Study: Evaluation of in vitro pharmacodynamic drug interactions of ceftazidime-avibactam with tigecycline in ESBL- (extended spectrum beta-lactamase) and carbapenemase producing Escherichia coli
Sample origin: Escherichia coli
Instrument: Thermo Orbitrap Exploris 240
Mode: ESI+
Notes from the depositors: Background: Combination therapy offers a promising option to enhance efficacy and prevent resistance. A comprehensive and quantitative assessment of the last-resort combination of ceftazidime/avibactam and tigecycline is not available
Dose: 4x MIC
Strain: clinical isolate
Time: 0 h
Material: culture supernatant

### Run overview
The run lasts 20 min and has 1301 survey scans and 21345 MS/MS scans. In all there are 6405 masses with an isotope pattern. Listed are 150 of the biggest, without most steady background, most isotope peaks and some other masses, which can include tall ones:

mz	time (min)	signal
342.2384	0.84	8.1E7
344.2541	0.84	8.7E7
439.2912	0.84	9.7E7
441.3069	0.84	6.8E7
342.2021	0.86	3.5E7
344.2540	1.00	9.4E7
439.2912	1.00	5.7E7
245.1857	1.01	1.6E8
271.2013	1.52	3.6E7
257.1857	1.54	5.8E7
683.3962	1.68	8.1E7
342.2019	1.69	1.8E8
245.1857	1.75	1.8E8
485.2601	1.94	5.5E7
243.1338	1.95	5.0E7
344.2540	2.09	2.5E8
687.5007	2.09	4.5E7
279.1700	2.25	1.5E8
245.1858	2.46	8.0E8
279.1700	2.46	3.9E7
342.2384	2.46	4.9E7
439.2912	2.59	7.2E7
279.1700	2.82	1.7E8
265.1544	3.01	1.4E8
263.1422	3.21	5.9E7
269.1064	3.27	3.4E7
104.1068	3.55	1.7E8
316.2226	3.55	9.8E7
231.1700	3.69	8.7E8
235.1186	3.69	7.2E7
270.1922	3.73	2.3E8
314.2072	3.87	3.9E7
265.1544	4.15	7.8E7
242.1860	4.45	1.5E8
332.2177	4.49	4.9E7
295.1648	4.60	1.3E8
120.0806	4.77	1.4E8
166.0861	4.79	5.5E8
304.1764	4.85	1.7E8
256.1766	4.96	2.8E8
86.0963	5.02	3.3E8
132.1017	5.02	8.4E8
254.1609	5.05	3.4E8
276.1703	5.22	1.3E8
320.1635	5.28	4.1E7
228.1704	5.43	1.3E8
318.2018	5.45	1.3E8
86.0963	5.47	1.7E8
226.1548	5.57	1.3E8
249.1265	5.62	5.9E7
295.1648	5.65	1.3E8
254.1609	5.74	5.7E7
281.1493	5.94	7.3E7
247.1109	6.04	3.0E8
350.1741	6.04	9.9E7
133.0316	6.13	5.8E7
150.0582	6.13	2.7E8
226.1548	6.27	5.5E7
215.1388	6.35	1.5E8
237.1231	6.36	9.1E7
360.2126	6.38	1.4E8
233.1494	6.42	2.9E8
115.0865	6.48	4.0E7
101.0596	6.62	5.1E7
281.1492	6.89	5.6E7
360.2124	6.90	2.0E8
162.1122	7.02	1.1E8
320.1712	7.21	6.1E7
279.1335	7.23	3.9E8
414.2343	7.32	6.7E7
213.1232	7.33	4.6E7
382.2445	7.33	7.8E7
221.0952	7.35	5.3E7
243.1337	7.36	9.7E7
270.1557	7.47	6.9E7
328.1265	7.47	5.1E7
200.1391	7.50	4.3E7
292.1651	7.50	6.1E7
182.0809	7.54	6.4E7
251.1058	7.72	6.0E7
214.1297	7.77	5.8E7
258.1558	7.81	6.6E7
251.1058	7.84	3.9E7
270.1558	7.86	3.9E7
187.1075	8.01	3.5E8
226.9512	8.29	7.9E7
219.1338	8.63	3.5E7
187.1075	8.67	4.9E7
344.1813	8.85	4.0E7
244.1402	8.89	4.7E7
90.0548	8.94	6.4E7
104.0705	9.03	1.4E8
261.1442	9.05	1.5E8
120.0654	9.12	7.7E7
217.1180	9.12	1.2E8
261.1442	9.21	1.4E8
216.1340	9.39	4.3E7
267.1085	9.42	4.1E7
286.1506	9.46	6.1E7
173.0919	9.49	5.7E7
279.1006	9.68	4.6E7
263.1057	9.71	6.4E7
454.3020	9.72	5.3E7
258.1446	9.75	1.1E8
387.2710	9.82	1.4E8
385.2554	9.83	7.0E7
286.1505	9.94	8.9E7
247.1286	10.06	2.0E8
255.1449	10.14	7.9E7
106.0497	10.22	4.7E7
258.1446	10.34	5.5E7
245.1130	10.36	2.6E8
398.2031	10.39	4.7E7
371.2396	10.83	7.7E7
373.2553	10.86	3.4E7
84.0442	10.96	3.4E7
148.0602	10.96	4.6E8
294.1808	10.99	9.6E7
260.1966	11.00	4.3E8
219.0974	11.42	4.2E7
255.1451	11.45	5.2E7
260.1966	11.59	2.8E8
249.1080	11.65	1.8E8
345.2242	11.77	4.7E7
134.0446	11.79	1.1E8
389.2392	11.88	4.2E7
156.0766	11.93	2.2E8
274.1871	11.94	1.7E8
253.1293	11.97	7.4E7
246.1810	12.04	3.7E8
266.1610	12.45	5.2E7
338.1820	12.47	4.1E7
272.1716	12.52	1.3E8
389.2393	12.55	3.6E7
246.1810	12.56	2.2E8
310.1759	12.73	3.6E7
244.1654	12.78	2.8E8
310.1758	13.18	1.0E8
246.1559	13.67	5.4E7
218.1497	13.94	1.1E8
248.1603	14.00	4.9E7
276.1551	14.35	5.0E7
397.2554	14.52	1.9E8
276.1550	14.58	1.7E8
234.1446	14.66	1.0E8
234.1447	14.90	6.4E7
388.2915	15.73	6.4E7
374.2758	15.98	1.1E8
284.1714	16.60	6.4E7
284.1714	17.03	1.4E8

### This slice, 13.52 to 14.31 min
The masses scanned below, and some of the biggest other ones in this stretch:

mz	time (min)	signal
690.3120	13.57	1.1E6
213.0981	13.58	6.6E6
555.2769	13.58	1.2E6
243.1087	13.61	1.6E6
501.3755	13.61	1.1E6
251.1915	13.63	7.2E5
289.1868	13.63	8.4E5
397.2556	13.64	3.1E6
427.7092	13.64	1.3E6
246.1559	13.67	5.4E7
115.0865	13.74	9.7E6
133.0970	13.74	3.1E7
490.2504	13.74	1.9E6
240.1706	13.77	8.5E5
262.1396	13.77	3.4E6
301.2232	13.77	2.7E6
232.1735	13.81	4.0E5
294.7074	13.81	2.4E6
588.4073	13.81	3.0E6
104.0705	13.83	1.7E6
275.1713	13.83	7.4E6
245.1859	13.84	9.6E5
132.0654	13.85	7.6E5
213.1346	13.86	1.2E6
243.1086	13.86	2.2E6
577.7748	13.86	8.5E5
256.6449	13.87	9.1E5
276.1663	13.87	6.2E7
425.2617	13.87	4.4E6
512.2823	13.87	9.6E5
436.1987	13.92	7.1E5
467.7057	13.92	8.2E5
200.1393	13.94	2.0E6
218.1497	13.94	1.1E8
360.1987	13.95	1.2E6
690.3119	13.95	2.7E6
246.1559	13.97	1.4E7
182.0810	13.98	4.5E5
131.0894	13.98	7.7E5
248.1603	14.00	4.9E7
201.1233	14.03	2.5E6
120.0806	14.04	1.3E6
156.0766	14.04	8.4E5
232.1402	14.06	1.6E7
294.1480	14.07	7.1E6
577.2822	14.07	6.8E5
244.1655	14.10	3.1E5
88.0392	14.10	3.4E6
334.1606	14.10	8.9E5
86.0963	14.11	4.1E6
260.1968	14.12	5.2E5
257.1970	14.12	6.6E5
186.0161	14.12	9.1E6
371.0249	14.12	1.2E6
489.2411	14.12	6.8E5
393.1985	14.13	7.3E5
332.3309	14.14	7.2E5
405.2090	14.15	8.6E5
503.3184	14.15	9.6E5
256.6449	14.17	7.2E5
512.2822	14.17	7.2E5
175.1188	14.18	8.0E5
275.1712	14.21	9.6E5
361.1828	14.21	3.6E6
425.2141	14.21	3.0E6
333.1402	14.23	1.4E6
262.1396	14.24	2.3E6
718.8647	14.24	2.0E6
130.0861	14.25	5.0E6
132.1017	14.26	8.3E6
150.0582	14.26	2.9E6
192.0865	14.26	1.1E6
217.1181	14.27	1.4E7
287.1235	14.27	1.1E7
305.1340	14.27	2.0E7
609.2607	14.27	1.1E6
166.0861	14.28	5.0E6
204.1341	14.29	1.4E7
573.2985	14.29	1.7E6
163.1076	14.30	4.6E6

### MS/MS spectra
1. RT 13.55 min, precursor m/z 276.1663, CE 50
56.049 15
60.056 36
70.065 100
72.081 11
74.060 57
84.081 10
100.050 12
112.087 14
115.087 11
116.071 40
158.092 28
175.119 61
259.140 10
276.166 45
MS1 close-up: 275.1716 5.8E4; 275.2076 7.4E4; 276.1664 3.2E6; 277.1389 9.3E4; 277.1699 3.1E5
Level 3: related to the [M+H]+ ion of Valylarginine, CC(C)C(N)C(=O)NC(CCCN=C(N)N)C(=O)O, with +O -CH2 (+1.9793 Da). Likely C10H21N5O4, observed as [M+H]+. The link is tentative.
Annotated peaks:
m/z 70.065 C4H8N+
m/z 72.081 C4H10N+
m/z 74.060 C3H8NO+
m/z 84.081 C5H10N+
m/z 112.087 C5H10N3+
m/z 115.087 C5H11N2O+
m/z 116.071 C5H10NO2+
m/z 158.092 C6H12N3O2+
m/z 175.119 C6H15N4O2+
m/z 259.140 C10H19N4O4+ loss of NH3
m/z 276.166 precursor

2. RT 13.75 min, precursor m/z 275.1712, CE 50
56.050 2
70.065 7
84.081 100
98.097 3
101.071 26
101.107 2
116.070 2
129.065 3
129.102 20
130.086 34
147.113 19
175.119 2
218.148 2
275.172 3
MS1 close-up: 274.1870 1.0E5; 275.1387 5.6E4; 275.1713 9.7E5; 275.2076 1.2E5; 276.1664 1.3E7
Tentatively Lys-Gln, NCCCCC(N)C(=O)NC(CCC(N)=O)C(=O)O or a related isomer (C11H22N4O4, [M+H]+). Likely class: Carboxylic acids and derivatives.
Annotated peaks:
m/z 70.065 C4H8N+
m/z 84.081 C5H10N+
m/z 101.071 C4H9N2O+
m/z 129.102 C6H13N2O+
m/z 130.086 C6H12NO2+
m/z 147.113 C6H15N2O2+
m/z 275.172 precursor

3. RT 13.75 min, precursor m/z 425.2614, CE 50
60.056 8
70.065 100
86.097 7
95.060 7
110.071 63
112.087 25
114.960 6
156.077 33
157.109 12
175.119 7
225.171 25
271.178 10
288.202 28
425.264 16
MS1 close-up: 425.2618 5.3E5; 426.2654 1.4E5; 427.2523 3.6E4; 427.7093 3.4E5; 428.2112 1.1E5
Tentatively CC(C)CC(NC(=O)C(N)CCCN=C(N)N)C(=O)NC(Cc1cnc[nH]1)C(=O)O or a related isomer (C18H32N8O4, [M+H]+).
Structure candidates for C18H32N8O4 [M+H]+, most likely first:
CC(C)CC(NC(=O)C(N)CCCN=C(N)N)C(=O)NC(Cc1cnc[nH]1)C(=O)O, p=0.13
CCC(C)C(NC(=O)C(N)CCCN=C(N)N)C(=O)NC(Cc1cnc[nH]1)C(=O)O, p=0.06
other, p=0.81
Annotated peaks:
m/z 70.065 C4H8N+
m/z 86.097 C5H12N+
m/z 95.060 C5H7N2+
m/z 110.071 C5H8N3+
m/z 112.087 C5H10N3+
m/z 156.077 C6H10N3O2+
m/z 157.109 C6H13N4O+
m/z 175.119 C6H15N4O2+
m/z 225.171 C11H21N4O+
m/z 288.202 C12H26N5O3+
m/z 425.264 precursor

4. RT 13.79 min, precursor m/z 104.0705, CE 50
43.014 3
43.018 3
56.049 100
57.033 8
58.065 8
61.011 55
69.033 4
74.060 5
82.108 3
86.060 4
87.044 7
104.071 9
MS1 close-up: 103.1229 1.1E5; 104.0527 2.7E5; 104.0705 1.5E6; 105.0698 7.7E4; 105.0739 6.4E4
C4H10NO2+; most likely C4H9NO2 as [M+H]+. No structure assigned.
Structure candidates for C4H9NO2 [M+H]+, most likely first:
(3-aminooxetan-3-yl)methanol, NC1(CO)COC1, p=0.11
other, p=0.89
Annotated peaks:
m/z 56.049 C3H6N+ loss of CH4O2
m/z 57.033 C3H5O+ loss of CH5NO
m/z 58.065 C3H8N+ loss of CH2O2
m/z 74.060 C3H8NO+ loss of CH2O
m/z 87.044 C4H7O2+ loss of NH3
m/z 104.071 precursor

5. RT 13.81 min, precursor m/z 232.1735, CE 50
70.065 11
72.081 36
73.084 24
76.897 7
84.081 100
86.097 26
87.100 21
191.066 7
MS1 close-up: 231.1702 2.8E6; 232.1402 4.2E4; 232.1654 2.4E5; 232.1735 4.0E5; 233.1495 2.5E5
C11H23N2O3+; most likely C11H22N2O3 as [M+H]+. No structure assigned. Likely class: Carboxylic acids and derivatives. What was isolated is the M+1 isotope of that ion.

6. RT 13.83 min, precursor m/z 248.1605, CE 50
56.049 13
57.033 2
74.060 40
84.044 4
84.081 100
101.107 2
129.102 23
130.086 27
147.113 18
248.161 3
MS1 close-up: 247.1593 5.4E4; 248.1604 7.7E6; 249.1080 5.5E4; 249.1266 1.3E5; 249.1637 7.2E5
[M+H]+ of C10H21N3O4; probably Thr-Lys, CC(O)C(N)C(=O)NC(CCCCN)C(=O)O or a near isomer. Likely class: Carboxylic acids and derivatives.
Annotated peaks:
m/z 56.049 C3H6N+
m/z 74.060 C3H8NO+
m/z 84.081 C5H10N+
m/z 129.102 C6H13N2O+
m/z 130.086 C6H12NO2+
m/z 147.113 C6H15N2O2+
m/z 248.161 precursor

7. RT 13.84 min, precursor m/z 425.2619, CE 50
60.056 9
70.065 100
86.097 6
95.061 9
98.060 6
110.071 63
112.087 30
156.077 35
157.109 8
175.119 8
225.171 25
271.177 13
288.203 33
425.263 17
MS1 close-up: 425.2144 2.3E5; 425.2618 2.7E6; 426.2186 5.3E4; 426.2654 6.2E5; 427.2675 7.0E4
Tentatively CC(C)CC(NC(=O)C(N)CCCN=C(N)N)C(=O)NC(Cc1cnc[nH]1)C(=O)O or a related isomer (C18H32N8O4, [M+H]+).
Structure candidates for C18H32N8O4 [M+H]+, most likely first:
CC(C)CC(NC(=O)C(N)CCCN=C(N)N)C(=O)NC(Cc1cnc[nH]1)C(=O)O, p=0.13
CCC(C)C(NC(=O)C(N)CCCN=C(N)N)C(=O)NC(Cc1cnc[nH]1)C(=O)O, p=0.06
other, p=0.81
Annotated peaks:
m/z 70.065 C4H8N+
m/z 86.097 C5H12N+
m/z 95.061 C5H7N2+
m/z 98.060 C5H8NO+
m/z 110.071 C5H8N3+
m/z 112.087 C5H10N3+
m/z 156.077 C6H10N3O2+
m/z 157.109 C6H13N4O+
m/z 175.119 C6H15N4O2+
m/z 225.171 C11H21N4O+
m/z 271.177 C12H23N4O3+
m/z 288.203 C12H26N5O3+
m/z 425.263 precursor

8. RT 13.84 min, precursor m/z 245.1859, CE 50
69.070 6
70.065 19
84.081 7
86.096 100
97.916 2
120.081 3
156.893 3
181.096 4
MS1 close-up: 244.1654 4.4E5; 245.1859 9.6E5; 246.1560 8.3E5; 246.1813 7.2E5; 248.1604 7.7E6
Tentatively H-Leu-Ile-OH, CCC(C)C(NC(=O)C(N)CC(C)C)C(=O)O or a related isomer (C12H24N2O3, [M+H]+). Likely class: Carboxylic acids and derivatives.
Annotated peaks:
m/z 69.070 C5H9+
m/z 70.065 C4H8N+
m/z 84.081 C5H10N+
m/z 86.096 C5H12N+

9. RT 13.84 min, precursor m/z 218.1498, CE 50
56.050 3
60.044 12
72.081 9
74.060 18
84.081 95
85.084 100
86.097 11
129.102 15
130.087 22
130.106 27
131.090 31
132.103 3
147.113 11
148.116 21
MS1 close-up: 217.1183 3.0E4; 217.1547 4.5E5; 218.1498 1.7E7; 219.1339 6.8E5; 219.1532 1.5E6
Composition C9H20N3O3+; not identified further.
Annotated peaks:
m/z 60.044 C2H6NO+
m/z 72.081 C4H10N+
m/z 74.060 C3H8NO+
m/z 84.081 C5H10N+
m/z 86.097 C5H12N+
m/z 129.102 C6H13N2O+ loss of C3H7NO2
m/z 130.087 C6H12NO2+ loss of C3H8N2O
m/z 147.113 C6H15N2O2+ loss of C3H5NO

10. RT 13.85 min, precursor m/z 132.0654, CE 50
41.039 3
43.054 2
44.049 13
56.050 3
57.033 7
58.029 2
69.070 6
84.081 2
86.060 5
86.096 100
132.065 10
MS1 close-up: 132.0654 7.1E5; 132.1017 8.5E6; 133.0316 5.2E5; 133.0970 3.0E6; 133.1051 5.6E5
Composition C5H10NO3+; not identified further. Some main peaks are unassigned, so the spectrum may be mixed. The spectrum may be mixed.

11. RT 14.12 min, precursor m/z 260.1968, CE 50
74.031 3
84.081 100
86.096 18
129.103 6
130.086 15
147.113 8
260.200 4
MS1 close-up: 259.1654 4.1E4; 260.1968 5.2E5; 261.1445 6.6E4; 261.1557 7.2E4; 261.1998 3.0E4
Putatively H-Lys-Leu-OH (C12H25N3O3, [M+H]+): CC(C)CC(NC(=O)C(N)CCCCN)C(=O)O The spectrum does not separate it from Lysyl-Isoleucine (CCC(C)C(NC(=O)C(N)CCCCN)C(=O)O).
Annotated peaks:
m/z 84.081 C5H10N+
m/z 86.096 C5H12N+
m/z 129.103 C6H13N2O+
m/z 130.086 C6H12NO2+
m/z 147.113 C6H15N2O2+
m/z 260.200 precursor

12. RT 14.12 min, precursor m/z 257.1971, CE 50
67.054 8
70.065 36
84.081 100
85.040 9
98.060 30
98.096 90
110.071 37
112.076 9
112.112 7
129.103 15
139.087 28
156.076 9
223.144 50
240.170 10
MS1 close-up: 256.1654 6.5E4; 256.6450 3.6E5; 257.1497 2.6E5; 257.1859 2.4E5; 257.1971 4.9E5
Composition C12H25N4O2+; not identified further.
Annotated peaks:
m/z 67.054 C5H7+
m/z 70.065 C4H8N+
m/z 84.081 C5H10N+
m/z 85.040 C3H5N2O+
m/z 98.060 C5H8NO+
m/z 98.096 C6H12N+
m/z 110.071 C5H8N3+
m/z 112.112 C7H14N+
m/z 129.103 C6H13N2O+
m/z 139.087 C7H11N2O+
m/z 156.076 C6H10N3O2+
m/z 240.170 C12H22N3O2+ loss of NH3

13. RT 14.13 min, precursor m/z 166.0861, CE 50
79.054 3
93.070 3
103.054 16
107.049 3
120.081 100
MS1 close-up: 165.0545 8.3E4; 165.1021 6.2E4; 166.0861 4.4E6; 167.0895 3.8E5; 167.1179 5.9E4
C9H11NO2, seen as [M+H]+. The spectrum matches Phenylalanine, NC(Cc1ccccc1)C(=O)O (MSI level 2).
Annotated peaks:
m/z 79.054 C6H7+ loss of C3H5NO2
m/z 93.070 C7H9+ loss of C2H3NO2
m/z 103.054 C8H7+ loss of CH5NO2
m/z 107.049 C7H7O+ loss of C2H5NO
m/z 120.081 C8H10N+ loss of CH2O2

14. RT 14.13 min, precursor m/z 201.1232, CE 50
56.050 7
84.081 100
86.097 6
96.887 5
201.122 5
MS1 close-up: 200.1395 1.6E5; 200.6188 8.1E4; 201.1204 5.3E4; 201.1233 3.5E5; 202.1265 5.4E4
Composition C9H17N2O3+; not identified further. Likely class: Carboxylic acids and derivatives.
Annotated peaks:
m/z 56.050 C3H6N+
m/z 84.081 C5H10N+
m/z 86.097 C5H12N+
m/z 201.122 precursor

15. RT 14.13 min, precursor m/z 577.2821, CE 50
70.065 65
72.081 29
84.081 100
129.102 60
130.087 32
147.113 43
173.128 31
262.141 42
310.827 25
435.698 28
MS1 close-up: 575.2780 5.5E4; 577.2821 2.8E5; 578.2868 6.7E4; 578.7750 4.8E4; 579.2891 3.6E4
C23H41N6O11+; most likely C23H40N6O11 as [M+H]+. No structure assigned.
Structure candidates for C23H40N6O11 [M+H]+, most likely first:
CC(C)C(NC(=O)C(N)C(C)O)C(=O)NC(CC(=O)O)C(=O)NC(CC(=O)O)C(=O)NC(CCCCN)C(=O)O (in silico), p=0.16
other, p=0.84
Annotated peaks:
m/z 70.065 C4H8N+
m/z 72.081 C4H10N+
m/z 84.081 C5H10N+
m/z 129.102 C6H13N2O+
m/z 130.087 C6H12NO2+
m/z 147.113 C6H15N2O2+
m/z 173.128 C8H17N2O2+

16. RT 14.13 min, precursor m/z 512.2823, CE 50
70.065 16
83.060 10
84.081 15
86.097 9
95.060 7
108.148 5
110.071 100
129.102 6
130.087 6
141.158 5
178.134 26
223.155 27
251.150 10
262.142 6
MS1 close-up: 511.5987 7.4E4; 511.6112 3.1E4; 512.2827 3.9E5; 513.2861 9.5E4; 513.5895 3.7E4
C22H38N7O7+; most likely C22H37N7O7 as [M+H]+. No structure assigned.
Structure candidates for C22H37N7O7 [M+H]+, most likely first:
CCC(C)C(NC(=O)C(N)Cc1cnc[nH]1)C(=O)NC(CCCCN)C(=O)NC(CC(=O)O)C(=O)O (in silico), p=0.06
CC(C)CC(NC(=O)C(N)Cc1cnc[nH]1)C(=O)NC(CCCCN)C(=O)NC(CC(=O)O)C(=O)O (in silico), p=0.04
other, p=0.90
Annotated peaks:
m/z 70.065 C4H8N+
m/z 83.060 C4H7N2+
m/z 84.081 C5H10N+
m/z 86.097 C5H12N+
m/z 95.060 C5H7N2+
m/z 110.071 C5H8N3+
m/z 129.102 C6H13N2O+
m/z 130.087 C6H12NO2+
m/z 178.134 C10H16N3+
m/z 223.155 C11H19N4O+

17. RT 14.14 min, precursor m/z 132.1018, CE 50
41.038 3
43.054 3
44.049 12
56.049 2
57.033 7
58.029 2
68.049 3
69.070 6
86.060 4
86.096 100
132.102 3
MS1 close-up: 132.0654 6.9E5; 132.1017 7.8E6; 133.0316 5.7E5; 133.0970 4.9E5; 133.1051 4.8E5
Tentative: Leucine (C6H13NO2, [M+H]+), CC(C)CC(N)C(=O)O, or a close isomer. Could also be Norleucine (CCCCC(N)C(=O)O).
Annotated peaks:
m/z 41.038 C3H5+ loss of C3H9NO2
m/z 43.054 C3H7+ loss of C3H7NO2
m/z 44.049 C2H6N+ loss of C4H8O2
m/z 69.070 C5H9+ loss of CH5NO2
m/z 86.096 C5H12N+ loss of CH2O2
m/z 132.102 precursor

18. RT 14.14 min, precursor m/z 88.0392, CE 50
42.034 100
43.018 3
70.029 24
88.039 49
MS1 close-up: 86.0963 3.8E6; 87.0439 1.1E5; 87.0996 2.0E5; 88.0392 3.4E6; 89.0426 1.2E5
Composition C3H6NO2+; not identified further. Likely class: Carboxylic acids and derivatives. May be an in-source fragment.
Annotated peaks:
m/z 42.034 C2H4N+ loss of CH2O2
m/z 70.029 C3H4NO+ loss of H2O
m/z 88.039 precursor

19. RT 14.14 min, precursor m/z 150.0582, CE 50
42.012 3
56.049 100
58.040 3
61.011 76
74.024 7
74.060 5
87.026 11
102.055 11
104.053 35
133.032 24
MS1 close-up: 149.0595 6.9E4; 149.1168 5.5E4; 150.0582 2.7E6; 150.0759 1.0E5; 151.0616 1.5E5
[M+H]+ of Methionine (C5H11NO2S); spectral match. CSCCC(N)C(=O)O.
Annotated peaks:
m/z 56.049 C3H6N+ loss of C2H6O2S
m/z 61.011 C2H5S+ loss of C3H7NO2
m/z 74.024 C2H4NO2+ loss of C3H8S
m/z 74.060 C3H8NO+ loss of C2H4OS
m/z 87.026 C4H7S+ loss of CH5NO2
m/z 102.055 C4H8NO2+ loss of CH4S
m/z 104.053 C4H10NS+ loss of CH2O2
m/z 133.032 C5H9O2S+ loss of NH3

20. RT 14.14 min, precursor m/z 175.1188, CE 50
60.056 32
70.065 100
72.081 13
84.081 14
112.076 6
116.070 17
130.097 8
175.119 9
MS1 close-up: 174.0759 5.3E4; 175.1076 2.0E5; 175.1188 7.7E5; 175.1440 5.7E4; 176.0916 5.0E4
[M+H]+, C6H14N4O2, N=C(N)NCCCC(N)C(=O)O, Arginine [level 2].
Annotated peaks:
m/z 70.065 C4H8N+
m/z 72.081 C4H10N+
m/z 116.070 C5H10NO2+ loss of CH5N3
m/z 130.097 C5H12N3O+ loss of CH3NO
m/z 175.119 precursor

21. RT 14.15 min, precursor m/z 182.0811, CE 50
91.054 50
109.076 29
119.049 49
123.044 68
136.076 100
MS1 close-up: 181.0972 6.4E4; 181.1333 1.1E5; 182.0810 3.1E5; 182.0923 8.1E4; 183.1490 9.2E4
Tyrosine, NC(Cc1ccc(O)cc1)C(=O)O; C9H11NO3, [M+H]+. No standard was run.
Structure candidates for C9H11NO3 [M+H]+, most likely first:
Tyrosine, NC(Cc1ccc(O)cc1)C(=O)O, p=0.93
other, p=0.07
Annotated peaks:
m/z 91.054 C7H7+ benzyl/tropylium
m/z 119.049 C8H7O+ loss of CH5NO2
m/z 123.044 C7H7O2+ loss of C2H5NO
m/z 136.076 C8H10NO+ tyrosine immonium

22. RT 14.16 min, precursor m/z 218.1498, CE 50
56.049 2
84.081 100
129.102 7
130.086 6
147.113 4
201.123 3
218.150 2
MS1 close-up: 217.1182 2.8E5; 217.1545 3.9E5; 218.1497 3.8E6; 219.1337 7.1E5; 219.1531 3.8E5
Composition C9H20N3O3+; not identified further.
Annotated peaks:
m/z 84.081 C5H10N+
m/z 129.102 C6H13N2O+ loss of C3H7NO2
m/z 130.086 C6H12NO2+ loss of C3H8N2O
m/z 147.113 C6H15N2O2+ loss of C3H5NO
m/z 218.150 precursor

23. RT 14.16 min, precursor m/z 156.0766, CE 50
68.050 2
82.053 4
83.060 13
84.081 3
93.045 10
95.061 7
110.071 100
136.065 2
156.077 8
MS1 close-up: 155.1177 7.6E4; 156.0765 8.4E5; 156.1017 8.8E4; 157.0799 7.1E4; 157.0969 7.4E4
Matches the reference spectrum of histidine. Formula C6H9N3O2, ion [M+H]+, structure NC(Cc1cnc[nH]1)C(=O)O.
Annotated peaks:
m/z 68.050 C4H6N+ loss of C2H4N2O2
m/z 83.060 C4H7N2+ loss of C2H3NO2
m/z 93.045 C5H5N2+ loss of CH5NO2
m/z 95.061 C5H7N2+ loss of CH3NO2
m/z 110.071 C5H8N3+ histidine immonium
m/z 156.077 precursor

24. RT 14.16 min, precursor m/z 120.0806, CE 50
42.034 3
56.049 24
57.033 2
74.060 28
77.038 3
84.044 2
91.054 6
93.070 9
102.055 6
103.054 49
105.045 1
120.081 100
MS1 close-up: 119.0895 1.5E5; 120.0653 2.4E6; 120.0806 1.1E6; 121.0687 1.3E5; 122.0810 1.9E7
Composition C8H10N+; not identified further. May be an in-source fragment.
Annotated peaks:
m/z 42.034 C2H4N+ loss of C6H6
m/z 56.049 C3H6N+ loss of C5H4
m/z 77.038 C6H5+ loss of C2H5N
m/z 91.054 C7H7+ loss of CH3N
m/z 93.070 C7H9+ loss of HCN
m/z 103.054 C8H7+ loss of NH3
m/z 120.081 precursor

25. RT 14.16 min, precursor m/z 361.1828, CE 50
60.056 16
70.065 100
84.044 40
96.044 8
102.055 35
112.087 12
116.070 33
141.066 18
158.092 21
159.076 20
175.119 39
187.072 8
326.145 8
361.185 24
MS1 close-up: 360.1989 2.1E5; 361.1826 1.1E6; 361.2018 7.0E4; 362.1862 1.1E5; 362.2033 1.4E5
C13H25N6O6+; most likely C13H24N6O6 as [M+H]+. No structure assigned.
Structure candidates for C13H24N6O6 [M+H]+, most likely first:
GER, NCC(=O)NC(CCC(=O)O)C(=O)NC(CCCN=C(N)N)C(=O)O, p=0.48
other, p=0.52
Annotated peaks:
m/z 70.065 C4H8N+
m/z 84.044 C4H6NO+
m/z 96.044 C5H6NO+
m/z 102.055 C4H8NO2+
m/z 112.087 C5H10N3+
m/z 116.070 C5H10NO2+
m/z 141.066 C6H9N2O2+
m/z 158.092 C6H12N3O2+
m/z 159.076 C6H11N2O3+
m/z 175.119 C6H15N4O2+
m/z 326.145 C13H20N5O5+ loss of H2O + NH3
m/z 361.185 precursor

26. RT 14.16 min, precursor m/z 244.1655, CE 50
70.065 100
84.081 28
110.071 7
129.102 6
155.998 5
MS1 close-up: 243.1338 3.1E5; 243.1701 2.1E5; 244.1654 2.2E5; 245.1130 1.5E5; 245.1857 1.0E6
Composition C11H22N3O3+; not identified further. May be an in-source fragment.
Annotated peaks:
m/z 70.065 C4H8N+
m/z 84.081 C5H10N+
m/z 110.071 C5H8N3+
m/z 129.102 C6H13N2O+

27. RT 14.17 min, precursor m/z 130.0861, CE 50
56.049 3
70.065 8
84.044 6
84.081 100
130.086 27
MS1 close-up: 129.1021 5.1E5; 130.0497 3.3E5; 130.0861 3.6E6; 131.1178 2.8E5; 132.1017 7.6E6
Composition C6H12NO2+; not identified further. May be an in-source fragment.
Annotated peaks:
m/z 70.065 C4H8N+ loss of C2H4O2
m/z 84.044 C4H6NO+ loss of C2H6O
m/z 84.081 C5H10N+ loss of CH2O2
m/z 130.086 precursor

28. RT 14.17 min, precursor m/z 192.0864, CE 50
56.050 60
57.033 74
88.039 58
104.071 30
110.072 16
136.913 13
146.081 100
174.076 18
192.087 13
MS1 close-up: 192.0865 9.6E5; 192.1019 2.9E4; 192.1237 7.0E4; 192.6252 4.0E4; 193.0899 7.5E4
C7H14NO5+; most likely C7H13NO5 as [M+H]+. No structure assigned.
Structure candidates for C7H13NO5 [M+H]+, most likely first:
CC1(C(=O)O)NC(CO)(CO)CO1, p=0.34
other, p=0.66
Annotated peaks:
m/z 56.050 C3H6N+
m/z 57.033 C3H5O+
m/z 88.039 C3H6NO2+
m/z 104.071 C4H10NO2+ loss of C3H4O3
m/z 146.081 C6H12NO3+ loss of CH2O2
m/z 174.076 C7H12NO4+ loss of H2O
m/z 192.087 precursor

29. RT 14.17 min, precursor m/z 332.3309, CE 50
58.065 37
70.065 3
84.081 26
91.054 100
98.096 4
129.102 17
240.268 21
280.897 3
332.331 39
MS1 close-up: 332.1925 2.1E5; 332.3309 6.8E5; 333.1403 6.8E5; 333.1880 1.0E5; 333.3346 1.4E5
Composition C23H42N+; not identified further.
Annotated peaks:
m/z 58.065 C3H8N+
m/z 84.081 C5H10N+
m/z 91.054 C7H7+
m/z 240.268 C16H34N+ loss of C7H8
m/z 332.331 precursor

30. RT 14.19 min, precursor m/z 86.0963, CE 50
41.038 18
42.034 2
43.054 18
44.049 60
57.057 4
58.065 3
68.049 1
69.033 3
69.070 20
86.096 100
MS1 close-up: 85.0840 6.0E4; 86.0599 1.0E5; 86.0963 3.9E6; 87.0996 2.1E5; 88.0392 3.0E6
Composition C5H12N+; not identified further.
Annotated peaks:
m/z 41.038 C3H5+ loss of C2H7N
m/z 42.034 C2H4N+ loss of C3H8
m/z 43.054 C3H7+ loss of C2H5N
m/z 44.049 C2H6N+ loss of C3H6
m/z 58.065 C3H8N+ loss of C2H4
m/z 69.070 C5H9+ loss of NH3
m/z 86.096 precursor

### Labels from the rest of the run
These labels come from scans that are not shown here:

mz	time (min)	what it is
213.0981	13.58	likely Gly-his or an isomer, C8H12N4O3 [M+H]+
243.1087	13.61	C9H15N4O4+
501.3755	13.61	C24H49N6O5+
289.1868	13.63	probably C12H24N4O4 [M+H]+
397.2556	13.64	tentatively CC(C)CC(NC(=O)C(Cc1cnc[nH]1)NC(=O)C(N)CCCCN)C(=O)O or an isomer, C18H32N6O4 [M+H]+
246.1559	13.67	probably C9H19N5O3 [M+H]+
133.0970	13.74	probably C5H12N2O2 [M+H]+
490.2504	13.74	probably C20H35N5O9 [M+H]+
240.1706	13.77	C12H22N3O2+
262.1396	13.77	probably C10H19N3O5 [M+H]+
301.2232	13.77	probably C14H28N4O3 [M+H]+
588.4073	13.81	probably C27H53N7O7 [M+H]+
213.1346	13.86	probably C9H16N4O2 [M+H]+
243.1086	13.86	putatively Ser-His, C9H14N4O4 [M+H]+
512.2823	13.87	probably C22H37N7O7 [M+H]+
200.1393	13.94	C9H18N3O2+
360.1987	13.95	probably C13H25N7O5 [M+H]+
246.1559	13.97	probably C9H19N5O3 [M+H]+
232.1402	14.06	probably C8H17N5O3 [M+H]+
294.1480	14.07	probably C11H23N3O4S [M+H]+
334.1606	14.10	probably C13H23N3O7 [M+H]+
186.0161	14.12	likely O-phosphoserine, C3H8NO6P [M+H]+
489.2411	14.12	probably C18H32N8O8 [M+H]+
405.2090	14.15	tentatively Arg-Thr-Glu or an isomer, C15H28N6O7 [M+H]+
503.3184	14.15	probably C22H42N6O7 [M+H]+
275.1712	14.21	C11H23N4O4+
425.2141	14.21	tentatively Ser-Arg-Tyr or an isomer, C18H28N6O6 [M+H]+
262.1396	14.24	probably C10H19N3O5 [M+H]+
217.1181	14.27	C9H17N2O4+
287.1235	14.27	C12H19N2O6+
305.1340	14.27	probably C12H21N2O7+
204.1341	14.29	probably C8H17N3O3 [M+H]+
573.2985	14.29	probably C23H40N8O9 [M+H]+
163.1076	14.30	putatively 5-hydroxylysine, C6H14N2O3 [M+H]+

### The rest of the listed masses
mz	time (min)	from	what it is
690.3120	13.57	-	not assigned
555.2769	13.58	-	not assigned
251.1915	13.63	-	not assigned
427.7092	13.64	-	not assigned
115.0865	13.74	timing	probably [M+H-H2O]+ of the molecule that gives 133.0970 (C5H12N2O2)
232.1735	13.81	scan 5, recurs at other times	perhaps an isotope peak of C11H23N2O3+ (perhaps background, or a peak's tail)
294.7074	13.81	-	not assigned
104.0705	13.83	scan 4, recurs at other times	probably C4H9NO2 [M+H]+ (perhaps background, or a peak's tail)
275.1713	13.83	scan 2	tentatively Lys-Gln or an isomer, C11H22N4O4 [M+H]+
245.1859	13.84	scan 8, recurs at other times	tentatively H-Leu-Ile-OH or an isomer, C12H24N2O3 [M+H]+ (perhaps background, or a peak's tail)
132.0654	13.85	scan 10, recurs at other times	probably C5H10NO3+ (the spectrum may be mixed) (perhaps background, or a peak's tail)
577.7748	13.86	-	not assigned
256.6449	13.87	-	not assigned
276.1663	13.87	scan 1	probably C10H21N5O4 [M+H]+
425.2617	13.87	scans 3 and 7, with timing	tentatively CC(C)CC(NC(=O)C(N)CCCN=C(N)N)C(=O)NC(Cc1cnc[nH]1)C(=O)O or an isomer, C18H32N8O4 [M+H]+, though it may just be [2M+H]+ of the molecule that gives 213.1346 (C9H16N4O2)
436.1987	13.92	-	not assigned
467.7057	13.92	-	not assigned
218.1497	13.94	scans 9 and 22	C9H20N3O3+
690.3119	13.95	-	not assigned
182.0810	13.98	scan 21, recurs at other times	Tyrosine, C9H11NO3 [M+H]+ (perhaps background, or a peak's tail)
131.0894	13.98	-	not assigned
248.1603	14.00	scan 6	likely Thr-Lys or an isomer, C10H21N3O4 [M+H]+
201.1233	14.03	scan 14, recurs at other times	C9H17N2O3+ (perhaps background, or a peak's tail)
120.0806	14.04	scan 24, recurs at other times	C8H10N+ (perhaps background, or a peak's tail)
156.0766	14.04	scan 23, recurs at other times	putatively histidine, C6H9N3O2 [M+H]+ (perhaps background, or a peak's tail)
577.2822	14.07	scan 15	probably C23H40N6O11 [M+H]+
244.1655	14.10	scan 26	C11H22N3O3+
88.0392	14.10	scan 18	C3H6NO2+
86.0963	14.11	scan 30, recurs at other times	C5H12N+ (perhaps background, or a peak's tail)
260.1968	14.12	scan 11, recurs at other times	putatively H-Lys-Leu-OH or an isomer, C12H25N3O3 [M+H]+ (perhaps background, or a peak's tail)
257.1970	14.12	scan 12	C12H25N4O2+
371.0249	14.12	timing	probably [2M+H]+ of the molecule that gives 186.0161 (likely O-phosphoserine)
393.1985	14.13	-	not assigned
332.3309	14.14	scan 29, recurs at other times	C23H42N+ (perhaps background, or a peak's tail)
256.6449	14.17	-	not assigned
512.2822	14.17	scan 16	probably C22H37N7O7 [M+H]+
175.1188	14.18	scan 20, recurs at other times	putatively Arginine, C6H14N4O2 [M+H]+ (perhaps background, or a peak's tail)
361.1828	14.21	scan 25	probably C13H24N6O6 [M+H]+
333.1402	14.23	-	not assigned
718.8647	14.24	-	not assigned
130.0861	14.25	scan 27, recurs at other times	C6H12NO2+ (perhaps background, or a peak's tail)
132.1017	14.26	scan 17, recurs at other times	tentatively Leucine or an isomer, C6H13NO2 [M+H]+ (perhaps background, or a peak's tail)
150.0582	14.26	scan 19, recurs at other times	putatively Methionine, C5H11NO2S [M+H]+ (perhaps background, or a peak's tail)
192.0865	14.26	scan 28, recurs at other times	probably C7H13NO5 [M+H]+ (perhaps background, or a peak's tail)
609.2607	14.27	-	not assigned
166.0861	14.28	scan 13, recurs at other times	putatively Phenylalanine, C9H11NO2 [M+H]+ (perhaps background, or a peak's tail)

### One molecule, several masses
- At 13.74 min, 2 masses probably come from one molecule, C5H12N2O2: 133.0970 [M+H]+ and 115.0865 [M+H-H2O]+.
- At 14.12 min, 2 masses probably come from one molecule, likely O-phosphoserine (C3H8NO6P): 186.0161 [M+H]+ and 371.0249 [2M+H]+.